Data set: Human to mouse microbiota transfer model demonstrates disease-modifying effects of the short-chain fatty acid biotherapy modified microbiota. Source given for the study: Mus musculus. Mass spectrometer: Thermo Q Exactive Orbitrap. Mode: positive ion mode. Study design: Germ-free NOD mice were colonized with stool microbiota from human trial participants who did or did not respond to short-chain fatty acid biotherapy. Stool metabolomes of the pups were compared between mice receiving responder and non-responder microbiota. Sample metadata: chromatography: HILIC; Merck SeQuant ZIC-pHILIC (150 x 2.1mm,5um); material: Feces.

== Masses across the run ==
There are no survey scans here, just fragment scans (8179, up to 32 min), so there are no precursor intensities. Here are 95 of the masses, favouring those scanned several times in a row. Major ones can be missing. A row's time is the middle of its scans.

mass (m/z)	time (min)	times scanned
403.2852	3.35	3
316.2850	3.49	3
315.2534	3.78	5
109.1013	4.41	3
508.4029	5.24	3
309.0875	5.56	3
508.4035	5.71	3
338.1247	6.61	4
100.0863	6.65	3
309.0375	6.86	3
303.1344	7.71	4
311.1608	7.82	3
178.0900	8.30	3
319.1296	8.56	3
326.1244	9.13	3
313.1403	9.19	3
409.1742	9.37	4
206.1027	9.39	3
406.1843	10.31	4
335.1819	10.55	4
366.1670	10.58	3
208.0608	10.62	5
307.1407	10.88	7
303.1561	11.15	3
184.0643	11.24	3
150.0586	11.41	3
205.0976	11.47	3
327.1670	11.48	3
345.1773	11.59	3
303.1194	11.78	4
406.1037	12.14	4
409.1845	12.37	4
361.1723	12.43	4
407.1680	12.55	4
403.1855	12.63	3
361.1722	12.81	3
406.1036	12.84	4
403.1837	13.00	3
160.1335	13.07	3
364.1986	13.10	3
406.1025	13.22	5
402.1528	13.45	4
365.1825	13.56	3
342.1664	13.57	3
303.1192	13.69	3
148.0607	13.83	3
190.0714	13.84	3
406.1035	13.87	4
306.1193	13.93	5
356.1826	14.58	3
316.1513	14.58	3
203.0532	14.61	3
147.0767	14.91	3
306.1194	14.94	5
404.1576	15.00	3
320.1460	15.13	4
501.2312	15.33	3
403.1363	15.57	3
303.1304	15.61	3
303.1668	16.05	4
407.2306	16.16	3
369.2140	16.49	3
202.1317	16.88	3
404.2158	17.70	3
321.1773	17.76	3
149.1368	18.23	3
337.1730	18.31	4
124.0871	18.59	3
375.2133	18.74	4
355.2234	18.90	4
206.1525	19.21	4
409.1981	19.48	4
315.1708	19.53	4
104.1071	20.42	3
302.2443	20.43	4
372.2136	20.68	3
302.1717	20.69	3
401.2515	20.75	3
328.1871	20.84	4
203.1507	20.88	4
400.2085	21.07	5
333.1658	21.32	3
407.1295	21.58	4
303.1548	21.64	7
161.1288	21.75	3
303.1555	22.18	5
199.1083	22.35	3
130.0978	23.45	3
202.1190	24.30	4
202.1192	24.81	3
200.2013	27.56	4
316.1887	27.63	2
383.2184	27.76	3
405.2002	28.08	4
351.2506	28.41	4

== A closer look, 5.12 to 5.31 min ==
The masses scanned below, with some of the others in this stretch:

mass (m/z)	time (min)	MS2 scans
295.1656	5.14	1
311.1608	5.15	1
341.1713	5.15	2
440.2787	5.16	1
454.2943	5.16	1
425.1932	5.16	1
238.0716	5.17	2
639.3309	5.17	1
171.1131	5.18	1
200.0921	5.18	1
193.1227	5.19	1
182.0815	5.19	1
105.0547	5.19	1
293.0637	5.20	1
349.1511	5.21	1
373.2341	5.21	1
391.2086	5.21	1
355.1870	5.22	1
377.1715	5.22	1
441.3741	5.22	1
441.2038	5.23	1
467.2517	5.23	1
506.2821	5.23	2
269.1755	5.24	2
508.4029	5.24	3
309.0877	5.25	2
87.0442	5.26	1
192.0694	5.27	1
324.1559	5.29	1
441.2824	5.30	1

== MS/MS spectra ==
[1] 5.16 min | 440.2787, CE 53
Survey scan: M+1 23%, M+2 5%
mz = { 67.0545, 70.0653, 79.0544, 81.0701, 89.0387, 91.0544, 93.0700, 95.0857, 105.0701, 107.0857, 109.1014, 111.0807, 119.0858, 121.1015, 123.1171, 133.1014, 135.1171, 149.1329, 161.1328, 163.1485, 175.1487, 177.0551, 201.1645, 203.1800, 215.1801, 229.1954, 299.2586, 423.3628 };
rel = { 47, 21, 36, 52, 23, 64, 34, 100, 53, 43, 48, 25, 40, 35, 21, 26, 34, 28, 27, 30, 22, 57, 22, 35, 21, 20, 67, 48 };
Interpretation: [M+H]+ of LPE 15:0, C20H42NO7P (rule-based lipid annotation).
Peak formulas, by exact mass:
299.2586: C18H35O3+
229.1954: C17H25+
215.1801: C16H23+
203.1800: C15H23+
201.1645: C15H21+
177.0551: C10H9O3+
175.1487: C13H19+
163.1485: C12H19+
161.1328: C12H17+
149.1329: C11H17+
135.1171: C10H15+
133.1014: C10H13+
123.1171: C9H15+
121.1015: C9H13+
119.0858: C9H11+
111.0807: C7H11O+
109.1014: C8H13+
107.0857: C8H11+
105.0701: C8H9+
95.0857: C7H11+
93.0700: C7H9+
91.0544: C7H7+
89.0387: C7H5+
81.0701: C6H9+
79.0544: C6H7+
70.0653: C4H8N+
67.0545: C5H7+

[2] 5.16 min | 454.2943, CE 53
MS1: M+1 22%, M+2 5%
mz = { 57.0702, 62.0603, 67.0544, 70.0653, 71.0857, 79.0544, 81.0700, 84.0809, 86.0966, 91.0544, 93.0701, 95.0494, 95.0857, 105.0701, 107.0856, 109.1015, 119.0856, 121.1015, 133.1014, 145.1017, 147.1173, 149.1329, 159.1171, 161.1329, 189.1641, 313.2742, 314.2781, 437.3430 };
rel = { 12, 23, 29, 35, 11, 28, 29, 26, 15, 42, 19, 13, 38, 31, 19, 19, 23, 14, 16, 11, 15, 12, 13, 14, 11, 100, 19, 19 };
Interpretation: Lipid: LPE 16:0 (C21H44NO7P, [M+H]+).
Peak formulas, by exact mass:
313.2742: C19H37O3+
189.1641: C14H21+
161.1329: C12H17+
159.1171: C12H15+
149.1329: C11H17+
147.1173: C11H15+
145.1017: C11H13+
133.1014: C10H13+
121.1015: C9H13+
119.0856: C9H11+
109.1015: C8H13+
107.0856: C8H11+
105.0701: C8H9+
95.0857: C7H11+
95.0494: C6H7O+
93.0701: C7H9+
91.0544: C7H7+
84.0809: C5H10N+
81.0700: C6H9+
79.0544: C6H7+
71.0857: C5H11+
70.0653: C4H8N+
67.0544: C5H7+
62.0603: C2H8NO+
57.0702: C4H9+

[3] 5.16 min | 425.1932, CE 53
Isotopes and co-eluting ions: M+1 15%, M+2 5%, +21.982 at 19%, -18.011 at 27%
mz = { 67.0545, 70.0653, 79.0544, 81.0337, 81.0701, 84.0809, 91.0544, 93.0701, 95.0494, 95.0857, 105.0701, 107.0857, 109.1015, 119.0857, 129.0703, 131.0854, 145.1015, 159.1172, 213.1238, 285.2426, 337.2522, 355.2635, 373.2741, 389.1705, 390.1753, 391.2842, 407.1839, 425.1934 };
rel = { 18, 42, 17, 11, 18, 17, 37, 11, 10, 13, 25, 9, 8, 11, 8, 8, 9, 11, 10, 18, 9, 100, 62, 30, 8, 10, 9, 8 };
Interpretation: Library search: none. No confident formula. Low-mass fragments fit 159.1172 C12H15+, 145.1015 C11H13+, 131.0854 C10H11+, 129.0703 C10H9+, 119.0857 C9H11+, 109.1015 C8H13+, 107.0857 C8H11+, 105.0701 C8H9+, 95.0857 C7H11+, 95.0494 C6H7O+, 93.0701 C7H9+, 91.0544 C7H7+, 84.0809 C5H10N+, 81.0701 C6H9+, 81.0337 C5H5O+, 79.0544 C6H7+, 70.0653 C4H8N+, 67.0545 C5H7+.

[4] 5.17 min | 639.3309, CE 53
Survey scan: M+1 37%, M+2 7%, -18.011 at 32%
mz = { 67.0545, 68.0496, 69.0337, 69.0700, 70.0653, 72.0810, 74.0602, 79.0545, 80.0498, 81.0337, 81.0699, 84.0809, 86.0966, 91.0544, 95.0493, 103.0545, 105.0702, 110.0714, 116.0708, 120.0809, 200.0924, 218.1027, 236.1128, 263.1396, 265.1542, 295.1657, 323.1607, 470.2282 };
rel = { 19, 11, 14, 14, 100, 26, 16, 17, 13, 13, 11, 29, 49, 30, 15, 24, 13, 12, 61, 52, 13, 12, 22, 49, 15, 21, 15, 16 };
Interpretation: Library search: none. No confident formula. Low-mass fragments fit 120.0809 C8H10N+, 116.0708 C5H10NO2+, 110.0714 C5H8N3+, 105.0702 C8H9+, 103.0545 C8H7+, 95.0493 C6H7O+, 91.0544 C7H7+, 86.0966 C5H12N+, 84.0809 C5H10N+, 81.0699 C6H9+, 81.0337 C5H5O+, 80.0498 C5H6N+, 79.0545 C6H7+, 74.0602 C3H8NO+, 72.0810 C4H10N+, 70.0653 C4H8N+, 69.0700 C5H9+, 69.0337 C4H5O+, 68.0496 C4H6N+, 67.0545 C5H7+.

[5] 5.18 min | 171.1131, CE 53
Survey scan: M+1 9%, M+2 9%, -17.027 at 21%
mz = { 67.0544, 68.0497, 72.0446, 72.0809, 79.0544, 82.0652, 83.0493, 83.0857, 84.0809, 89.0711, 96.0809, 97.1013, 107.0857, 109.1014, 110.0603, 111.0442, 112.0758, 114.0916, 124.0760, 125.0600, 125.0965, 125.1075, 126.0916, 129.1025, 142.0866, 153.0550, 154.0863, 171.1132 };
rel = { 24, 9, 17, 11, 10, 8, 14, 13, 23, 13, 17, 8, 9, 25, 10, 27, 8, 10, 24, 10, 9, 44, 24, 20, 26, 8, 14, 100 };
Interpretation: Ion formula C8H15N2O2+; adduct and structure open. Estimated probability 0.97.
Peak formulas, by exact mass:
171.1132: C8H15N2O2+ precursor
154.0863: C8H12NO2+
142.0866: C7H12NO2+
129.1025: C6H13N2O+
126.0916: C7H12NO+
125.1075: C7H13N2+
125.0600: C7H9O2+
124.0760: C7H10NO+
114.0916: C6H12NO+
112.0758: C6H10NO+
111.0442: C6H7O2+
110.0603: C6H8NO+
97.1013: C7H13+
96.0809: C6H10N+
89.0711: C3H9N2O+
84.0809: C5H10N+
83.0857: C6H11+
83.0493: C5H7O+
82.0652: C5H8N+
79.0544: C6H7+
72.0809: C4H10N+
72.0446: C3H6NO+
68.0497: C4H6N+
67.0544: C5H7+

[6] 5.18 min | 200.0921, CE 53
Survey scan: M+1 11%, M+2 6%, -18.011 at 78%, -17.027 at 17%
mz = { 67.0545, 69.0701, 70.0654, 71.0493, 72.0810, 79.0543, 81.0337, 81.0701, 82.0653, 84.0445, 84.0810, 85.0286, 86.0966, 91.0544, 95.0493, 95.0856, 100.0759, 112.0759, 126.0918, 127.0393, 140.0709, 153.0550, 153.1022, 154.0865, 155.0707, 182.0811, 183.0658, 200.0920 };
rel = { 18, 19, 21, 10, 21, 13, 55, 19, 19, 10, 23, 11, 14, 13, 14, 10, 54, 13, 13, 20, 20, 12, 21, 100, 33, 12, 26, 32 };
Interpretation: Ion formula C9H14NO4+; adduct and structure open. Estimated probability 0.99.
Peak formulas, by exact mass:
200.0920: C9H14NO4+ precursor
183.0658: C9H11O4+
182.0811: C9H12NO3+
155.0707: C8H11O3+
154.0865: C8H12NO2+
153.0550: C8H9O3+
140.0709: C7H10NO2+
127.0393: C6H7O3+
126.0918: C7H12NO+
112.0759: C6H10NO+
100.0759: C5H10NO+
95.0856: C7H11+
95.0493: C6H7O+
91.0544: C7H7+
86.0966: C5H12N+
85.0286: C4H5O2+
84.0810: C5H10N+
84.0445: C4H6NO+
82.0653: C5H8N+
81.0701: C6H9+
81.0337: C5H5O+
79.0543: C6H7+
72.0810: C4H10N+
71.0493: C4H7O+
70.0654: C4H8N+
69.0701: C5H9+
67.0545: C5H7+

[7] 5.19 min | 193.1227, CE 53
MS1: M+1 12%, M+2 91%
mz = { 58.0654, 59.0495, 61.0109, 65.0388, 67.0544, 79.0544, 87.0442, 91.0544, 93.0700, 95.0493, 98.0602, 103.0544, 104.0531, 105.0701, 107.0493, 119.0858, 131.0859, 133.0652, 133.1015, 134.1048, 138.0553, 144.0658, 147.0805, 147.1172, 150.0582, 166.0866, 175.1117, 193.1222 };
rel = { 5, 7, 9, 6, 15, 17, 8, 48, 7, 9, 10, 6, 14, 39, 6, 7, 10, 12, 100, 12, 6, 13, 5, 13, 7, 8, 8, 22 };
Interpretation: Ion formula C12H17O2+; adduct and structure open. Estimated probability 1.00.
Peak formulas, by exact mass:
193.1222: C12H17O2+ precursor
175.1117: C12H15O+
147.1172: C11H15+
147.0805: C10H11O+
133.1015: C10H13+
133.0652: C9H9O+
131.0859: C10H11+
119.0858: C9H11+
107.0493: C7H7O+
105.0701: C8H9+
103.0544: C8H7+
95.0493: C6H7O+
93.0700: C7H9+
91.0544: C7H7+
87.0442: C4H7O2+
79.0544: C6H7+
67.0544: C5H7+
65.0388: C5H5+
59.0495: C3H7O+

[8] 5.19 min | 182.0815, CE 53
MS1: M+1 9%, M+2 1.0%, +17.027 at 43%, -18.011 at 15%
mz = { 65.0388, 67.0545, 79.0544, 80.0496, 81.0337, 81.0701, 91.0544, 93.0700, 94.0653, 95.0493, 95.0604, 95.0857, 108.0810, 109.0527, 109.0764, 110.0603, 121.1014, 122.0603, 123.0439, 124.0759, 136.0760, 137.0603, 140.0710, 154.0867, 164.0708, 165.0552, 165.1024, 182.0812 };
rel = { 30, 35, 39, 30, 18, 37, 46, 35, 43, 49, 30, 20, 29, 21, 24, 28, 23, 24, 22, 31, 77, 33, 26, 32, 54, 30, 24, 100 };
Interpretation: Ion formula C9H12NO3+; adduct and structure open. Estimated probability 1.00.
Peak formulas, by exact mass:
182.0812: C9H12NO3+ precursor
165.0552: C9H9O3+
164.0708: C9H10NO2+
154.0867: C8H12NO2+
140.0710: C7H10NO2+
137.0603: C8H9O2+
136.0760: C8H10NO+
124.0759: C7H10NO+
123.0439: C7H7O2+
122.0603: C7H8NO+
110.0603: C6H8NO+
109.0527: C6H7NO+•
108.0810: C7H10N+
95.0857: C7H11+
95.0493: C6H7O+
94.0653: C6H8N+
93.0700: C7H9+
91.0544: C7H7+
81.0701: C6H9+
81.0337: C5H5O+
80.0496: C5H6N+
79.0544: C6H7+
67.0545: C5H7+
65.0388: C5H5+

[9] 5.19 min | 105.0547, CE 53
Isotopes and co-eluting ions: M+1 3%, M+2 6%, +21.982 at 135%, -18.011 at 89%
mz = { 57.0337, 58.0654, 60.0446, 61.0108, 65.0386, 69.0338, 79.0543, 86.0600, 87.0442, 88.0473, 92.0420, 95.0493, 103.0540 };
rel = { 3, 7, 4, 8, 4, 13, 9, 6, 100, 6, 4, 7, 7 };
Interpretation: Ion C4H9O3+, likely [M+H]+ of C4H8O3; structure open. Estimated probability 0.71.
Peak formulas, by exact mass:
87.0442: C4H7O2+
69.0338: C4H5O+
Structure candidates for C4H8O3 [M+H]+, most likely first:
4-Hydroxybutyric acid, O=C(O)CCCO 0.11
other 0.89

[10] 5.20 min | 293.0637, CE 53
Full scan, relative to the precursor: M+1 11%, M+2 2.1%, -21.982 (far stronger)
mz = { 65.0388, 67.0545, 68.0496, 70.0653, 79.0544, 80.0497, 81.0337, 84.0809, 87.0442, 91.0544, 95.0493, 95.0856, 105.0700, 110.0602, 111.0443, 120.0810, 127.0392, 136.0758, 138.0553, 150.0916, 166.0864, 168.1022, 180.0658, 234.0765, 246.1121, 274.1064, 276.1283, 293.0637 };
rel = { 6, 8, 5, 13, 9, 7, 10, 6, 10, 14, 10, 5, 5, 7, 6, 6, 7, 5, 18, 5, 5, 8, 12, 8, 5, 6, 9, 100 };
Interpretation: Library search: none. No confident formula. Low-mass fragments fit 138.0553 C7H8NO2+, 127.0392 C6H7O3+, 111.0443 C6H7O2+, 110.0602 C6H8NO+, 105.0700 C8H9+, 95.0856 C7H11+, 95.0493 C6H7O+, 91.0544 C7H7+, 87.0442 C4H7O2+, 84.0809 C5H10N+, 81.0337 C5H5O+, 80.0497 C5H6N+, 79.0544 C6H7+, 70.0653 C4H8N+, 68.0496 C4H6N+, 67.0545 C5H7+, 65.0388 C5H5+.

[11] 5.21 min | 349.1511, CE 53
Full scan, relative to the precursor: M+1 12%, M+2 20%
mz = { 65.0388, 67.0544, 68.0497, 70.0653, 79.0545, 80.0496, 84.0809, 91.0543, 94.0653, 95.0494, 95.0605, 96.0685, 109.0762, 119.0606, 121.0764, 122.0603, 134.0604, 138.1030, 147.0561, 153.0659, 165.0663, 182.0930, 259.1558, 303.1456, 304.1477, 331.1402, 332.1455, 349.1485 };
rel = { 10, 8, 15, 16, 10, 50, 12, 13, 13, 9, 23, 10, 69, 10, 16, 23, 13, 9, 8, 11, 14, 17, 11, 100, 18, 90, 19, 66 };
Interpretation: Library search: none. Ranked ion formulas (unconfirmed): C16H21N4O5+, score 0.85. If right, neutral C16H20N4O5, [M+H]+. If C16H21N4O5+: assigned ions: 331.1402 C16H19N4O4+, 303.1456 C15H19N4O3+, 259.1558 C14H19N4O+, 182.0930 C8H12N3O2+, 165.0663 C8H9N2O2+, 153.0659 C7H9N2O2+, 147.0561 C8H7N2O+, 138.1030 C7H12N3+, 134.0604 C8H8NO+, 122.0603 C7H8NO+, 121.0764 C7H9N2+, 119.0606 C7H7N2+, 109.0762 C6H9N2+, 95.0605 C5H7N2+, 95.0494 C6H7O+, 94.0653 C6H8N+, 91.0543 C7H7+, 84.0809 C5H10N+, 80.0496 C5H6N+, 79.0545 C6H7+, 70.0653 C4H8N+, 68.0497 C4H6N+, 67.0544 C5H7+, 65.0388 C5H5+. Mass differences fit H2O to 331.1402, CH2O2 to 303.1456.

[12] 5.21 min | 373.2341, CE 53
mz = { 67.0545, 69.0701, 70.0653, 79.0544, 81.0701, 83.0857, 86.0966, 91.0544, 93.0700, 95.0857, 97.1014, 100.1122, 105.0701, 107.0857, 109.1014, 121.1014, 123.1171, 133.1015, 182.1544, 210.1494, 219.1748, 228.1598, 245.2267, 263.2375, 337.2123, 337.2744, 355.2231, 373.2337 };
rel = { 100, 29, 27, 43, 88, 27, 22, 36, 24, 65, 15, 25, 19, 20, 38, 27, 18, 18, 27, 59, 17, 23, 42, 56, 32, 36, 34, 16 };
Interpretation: Ion formula probably C18H33N2O6+. This spectrum alone may not be enough to confirm it. Estimated probability 0.77. The spectrum may be mixed.
Peak formulas, by exact mass:
373.2337: C18H33N2O6+ precursor
355.2231: C18H31N2O5+
337.2123: C18H29N2O4+
228.1598: C12H22NO3+
219.1748: C15H23O+
210.1494: C12H20NO2+
182.1544: C11H20NO+
133.1015: C10H13+
123.1171: C9H15+
121.1014: C9H13+
109.1014: C8H13+
107.0857: C8H11+
105.0701: C8H9+
100.1122: C6H14N+
97.1014: C7H13+
95.0857: C7H11+
93.0700: C7H9+
91.0544: C7H7+
86.0966: C5H12N+
83.0857: C6H11+
81.0701: C6H9+
79.0544: C6H7+
70.0653: C4H8N+
69.0701: C5H9+
67.0545: C5H7+

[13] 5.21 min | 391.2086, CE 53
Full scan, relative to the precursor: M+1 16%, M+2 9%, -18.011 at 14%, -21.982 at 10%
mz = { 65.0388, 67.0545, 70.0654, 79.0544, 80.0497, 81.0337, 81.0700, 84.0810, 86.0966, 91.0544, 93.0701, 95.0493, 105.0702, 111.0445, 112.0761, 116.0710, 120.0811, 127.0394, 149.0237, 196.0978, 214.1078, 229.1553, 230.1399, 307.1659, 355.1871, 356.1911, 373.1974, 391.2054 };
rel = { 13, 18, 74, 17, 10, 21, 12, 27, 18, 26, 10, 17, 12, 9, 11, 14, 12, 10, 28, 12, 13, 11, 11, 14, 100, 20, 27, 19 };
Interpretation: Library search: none. Ranked ion formulas (unconfirmed): C17H31N2O8+, score 0.75. If right, neutral C17H30N2O8, [M+H]+. If C17H31N2O8+: assigned product ions: 373.1974 C17H29N2O7+, 355.1871 C17H27N2O6+, 307.1659 C16H23N2O4+, 230.1399 C11H20NO4+, 229.1553 C11H21N2O3+, 214.1078 C10H16NO4+, 196.0978 C10H14NO3+, 149.0237 C8H5O3+, 127.0394 C6H7O3+, 120.0811 C8H10N+, 116.0710 C5H10NO2+, 112.0761 C6H10NO+, 111.0445 C6H7O2+, 105.0702 C8H9+, 95.0493 C6H7O+, 93.0701 C7H9+, 91.0544 C7H7+, 86.0966 C5H12N+, 84.0810 C5H10N+, 81.0700 C6H9+, 81.0337 C5H5O+, 80.0497 C5H6N+, 79.0544 C6H7+, 70.0654 C4H8N+, 67.0545 C5H7+, 65.0388 C5H5+. Mass differences fit H2O to 373.1974, 2 H2O to 355.1871, C6H10O5 to 229.1553.

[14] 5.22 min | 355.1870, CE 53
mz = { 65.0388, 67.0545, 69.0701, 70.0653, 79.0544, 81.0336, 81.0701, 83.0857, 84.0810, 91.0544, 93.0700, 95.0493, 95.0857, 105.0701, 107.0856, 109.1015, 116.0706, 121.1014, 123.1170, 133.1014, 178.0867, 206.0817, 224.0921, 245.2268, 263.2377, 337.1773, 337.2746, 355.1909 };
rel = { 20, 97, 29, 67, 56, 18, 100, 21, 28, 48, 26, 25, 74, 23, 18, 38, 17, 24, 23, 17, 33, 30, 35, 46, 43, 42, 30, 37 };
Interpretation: Ion formula probably C17H27N2O6+. Estimated probability 0.63. The spectrum may be mixed.
Peak formulas, by exact mass:
355.1909: C17H27N2O6+ precursor
337.1773: C17H25N2O5+
224.0921: C11H14NO4+
206.0817: C11H12NO3+
178.0867: C10H12NO2+
133.1014: C10H13+
123.1170: C9H15+
121.1014: C9H13+
116.0706: C5H10NO2+
109.1015: C8H13+
107.0856: C8H11+
105.0701: C8H9+
95.0857: C7H11+
95.0493: C6H7O+
93.0700: C7H9+
91.0544: C7H7+
84.0810: C5H10N+
83.0857: C6H11+
81.0701: C6H9+
81.0336: C5H5O+
79.0544: C6H7+
70.0653: C4H8N+
69.0701: C5H9+
67.0545: C5H7+
65.0388: C5H5+

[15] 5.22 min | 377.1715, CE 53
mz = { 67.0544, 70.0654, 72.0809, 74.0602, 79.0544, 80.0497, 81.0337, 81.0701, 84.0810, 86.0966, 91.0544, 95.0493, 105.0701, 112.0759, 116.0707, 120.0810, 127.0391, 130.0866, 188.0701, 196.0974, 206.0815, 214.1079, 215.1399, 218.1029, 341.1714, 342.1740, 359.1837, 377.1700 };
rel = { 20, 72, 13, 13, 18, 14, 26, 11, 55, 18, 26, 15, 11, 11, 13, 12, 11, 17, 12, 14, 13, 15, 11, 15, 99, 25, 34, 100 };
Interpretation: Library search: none. No confident formula. Low-mass fragments fit 130.0866 C6H12NO2+, 127.0391 C6H7O3+, 120.0810 C8H10N+, 116.0707 C5H10NO2+, 112.0759 C6H10NO+, 105.0701 C8H9+, 95.0493 C6H7O+, 91.0544 C7H7+, 86.0966 C5H12N+, 84.0810 C5H10N+, 81.0701 C6H9+, 81.0337 C5H5O+, 80.0497 C5H6N+, 79.0544 C6H7+, 74.0602 C3H8NO+, 72.0809 C4H10N+, 70.0654 C4H8N+, 67.0544 C5H7+. The spectrum may be mixed.

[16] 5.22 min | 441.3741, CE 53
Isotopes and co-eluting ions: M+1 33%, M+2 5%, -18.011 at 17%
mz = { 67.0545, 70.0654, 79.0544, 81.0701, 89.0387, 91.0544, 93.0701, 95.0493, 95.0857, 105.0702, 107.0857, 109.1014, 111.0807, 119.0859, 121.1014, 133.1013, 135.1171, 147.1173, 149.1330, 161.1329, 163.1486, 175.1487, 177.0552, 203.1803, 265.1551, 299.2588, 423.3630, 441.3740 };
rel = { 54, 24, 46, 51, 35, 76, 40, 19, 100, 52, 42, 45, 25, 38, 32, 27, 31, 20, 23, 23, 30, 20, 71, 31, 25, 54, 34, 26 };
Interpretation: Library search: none. No confident formula. Mass differences fit H2O to 423.3630. Low-mass fragments fit 163.1486 C12H19+, 161.1329 C12H17+, 149.1330 C11H17+, 147.1173 C11H15+, 135.1171 C10H15+, 133.1013 C10H13+, 121.1014 C9H13+, 119.0859 C9H11+, 111.0807 C7H11O+, 109.1014 C8H13+, 107.0857 C8H11+, 105.0702 C8H9+, 95.0857 C7H11+, 95.0493 C6H7O+, 93.0701 C7H9+, 91.0544 C7H7+, 89.0387 C7H5+, 81.0701 C6H9+, 79.0544 C6H7+, 70.0654 C4H8N+, 67.0545 C5H7+.

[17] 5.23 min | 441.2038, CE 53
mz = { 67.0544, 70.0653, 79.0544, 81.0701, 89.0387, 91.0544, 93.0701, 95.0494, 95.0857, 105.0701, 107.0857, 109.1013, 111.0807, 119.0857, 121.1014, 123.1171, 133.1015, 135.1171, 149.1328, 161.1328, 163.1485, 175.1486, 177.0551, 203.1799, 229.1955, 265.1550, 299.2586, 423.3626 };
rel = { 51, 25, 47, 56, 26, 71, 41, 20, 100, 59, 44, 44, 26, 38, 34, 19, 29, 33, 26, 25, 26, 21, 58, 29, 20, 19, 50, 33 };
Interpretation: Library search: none. Ranked ion formulas (unconfirmed): C24H29N2O6+, score 0.10. Low-mass fragments fit 163.1485 C12H19+, 161.1328 C12H17+, 149.1328 C11H17+, 135.1171 C10H15+, 133.1015 C10H13+, 123.1171 C9H15+, 121.1014 C9H13+, 119.0857 C9H11+, 111.0807 C7H11O+, 109.1013 C8H13+, 107.0857 C8H11+, 105.0701 C8H9+, 95.0857 C7H11+, 95.0494 C6H7O+, 93.0701 C7H9+, 91.0544 C7H7+, 89.0387 C7H5+, 81.0701 C6H9+, 79.0544 C6H7+, 70.0653 C4H8N+, 67.0544 C5H7+. The spectrum may be mixed.

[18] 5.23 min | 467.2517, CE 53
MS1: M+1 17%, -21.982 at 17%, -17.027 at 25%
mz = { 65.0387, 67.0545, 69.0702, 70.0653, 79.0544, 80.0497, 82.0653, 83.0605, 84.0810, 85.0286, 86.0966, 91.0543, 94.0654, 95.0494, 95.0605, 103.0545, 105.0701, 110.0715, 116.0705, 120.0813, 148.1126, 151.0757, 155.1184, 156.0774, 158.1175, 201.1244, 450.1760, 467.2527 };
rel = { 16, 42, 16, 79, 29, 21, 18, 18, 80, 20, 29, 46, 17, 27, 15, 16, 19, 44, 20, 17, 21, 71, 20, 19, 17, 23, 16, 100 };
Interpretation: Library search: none. Ranked ion formulas (unconfirmed): C22H35N4O7+, score 0.14. Low-mass fragments fit 158.1175 C8H16NO2+, 156.0774 C6H10N3O2+, 155.1184 C8H15N2O+, 151.0757 C9H11O2+, 148.1126 C10H14N+, 120.0813 C8H10N+, 116.0705 C5H10NO2+, 110.0715 C5H8N3+, 105.0701 C8H9+, 103.0545 C8H7+, 95.0605 C5H7N2+, 95.0494 C6H7O+, 94.0654 C6H8N+, 91.0543 C7H7+, 86.0966 C5H12N+, 85.0286 C4H5O2+, 84.0810 C5H10N+, 83.0605 C4H7N2+, 82.0653 C5H8N+, 80.0497 C5H6N+, 79.0544 C6H7+, 70.0653 C4H8N+, 69.0702 C5H9+, 67.0545 C5H7+, 65.0387 C5H5+.

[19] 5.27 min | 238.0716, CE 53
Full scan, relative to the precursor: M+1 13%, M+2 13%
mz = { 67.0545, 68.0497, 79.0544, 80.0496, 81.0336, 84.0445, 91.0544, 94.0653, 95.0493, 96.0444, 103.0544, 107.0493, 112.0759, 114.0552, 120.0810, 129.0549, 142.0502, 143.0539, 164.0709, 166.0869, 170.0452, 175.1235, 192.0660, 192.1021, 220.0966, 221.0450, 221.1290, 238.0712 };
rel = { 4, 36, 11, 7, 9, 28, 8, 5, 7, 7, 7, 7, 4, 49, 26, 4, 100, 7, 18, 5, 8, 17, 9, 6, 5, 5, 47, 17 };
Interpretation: Tentatively O=C(CN1C(=O)CCC1C(=O)O)c1ccco1 or a related isomer (C11H11NO5, [M+H]+). Estimated probability 0.50.
Peak formulas, by exact mass:
238.0712: C11H12NO5+ precursor
221.0450: C11H9O5+
192.0660: C10H10NO3+
170.0452: C7H8NO4+
166.0869: C9H12NO2+
164.0709: C9H10NO2+
142.0502: C6H8NO3+
129.0549: C6H9O3+
120.0810: C8H10N+
114.0552: C5H8NO2+
107.0493: C7H7O+
103.0544: C8H7+
96.0444: C5H6NO+
95.0493: C6H7O+
94.0653: C6H8N+
91.0544: C7H7+
84.0445: C4H6NO+
81.0336: C5H5O+
80.0496: C5H6N+
79.0544: C6H7+
68.0497: C4H6N+
67.0545: C5H7+
Structure candidates for C11H11NO5 [M+H]+, most likely first:
O=C(CN1C(=O)CCC1C(=O)O)c1ccco1 0.35
C#CCC(C(=O)O)N1C(=O)C2CCC(O2)C1=O 0.04
N-(carboxycarbonyl)-phenylalanine, O=C(O)C(=O)NC(Cc1ccccc1)C(=O)O 0.03
other 0.58

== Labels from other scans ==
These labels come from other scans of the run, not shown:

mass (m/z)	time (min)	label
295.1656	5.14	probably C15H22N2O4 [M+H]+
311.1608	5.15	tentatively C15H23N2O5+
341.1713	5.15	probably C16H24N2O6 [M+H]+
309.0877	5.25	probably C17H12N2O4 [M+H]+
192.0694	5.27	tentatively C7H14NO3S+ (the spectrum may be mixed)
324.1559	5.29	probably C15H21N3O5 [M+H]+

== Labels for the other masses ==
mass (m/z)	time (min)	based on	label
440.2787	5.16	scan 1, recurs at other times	LPE 15:0, C20H42NO7P [M+H]+ (perhaps background, or a peak's tail)
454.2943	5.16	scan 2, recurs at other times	LPE 16:0, C21H44NO7P [M+H]+ (perhaps background, or a peak's tail)
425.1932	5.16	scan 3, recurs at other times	no label (perhaps background, or a peak's tail)
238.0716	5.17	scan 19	tentatively O=C(CN1C(=O)CCC1C(=O)O)c1ccco1 or an isomer, C11H11NO5 [M+H]+
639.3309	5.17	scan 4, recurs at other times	no label (perhaps background, or a peak's tail)
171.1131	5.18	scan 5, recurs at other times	C8H15N2O2+ (perhaps background, or a peak's tail)
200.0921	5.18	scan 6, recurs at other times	C9H14NO4+ (perhaps background, or a peak's tail)
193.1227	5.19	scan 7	C12H17O2+
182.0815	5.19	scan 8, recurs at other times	C9H12NO3+ (perhaps background, or a peak's tail)
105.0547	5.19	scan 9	probably C4H8O3 [M+H]+
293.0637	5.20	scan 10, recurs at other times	no label (perhaps background, or a peak's tail)
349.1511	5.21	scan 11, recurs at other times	no label (perhaps background, or a peak's tail)
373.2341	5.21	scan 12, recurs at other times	tentatively C18H33N2O6+ (the spectrum may be mixed) (perhaps background, or a peak's tail)
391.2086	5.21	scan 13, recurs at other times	no label (perhaps background, or a peak's tail)
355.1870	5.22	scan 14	tentatively C17H27N2O6+ (the spectrum may be mixed)
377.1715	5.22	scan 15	no label
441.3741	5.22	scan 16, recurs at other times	no label (perhaps background, or a peak's tail)
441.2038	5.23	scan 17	no label
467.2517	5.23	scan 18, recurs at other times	no label (perhaps background, or a peak's tail)
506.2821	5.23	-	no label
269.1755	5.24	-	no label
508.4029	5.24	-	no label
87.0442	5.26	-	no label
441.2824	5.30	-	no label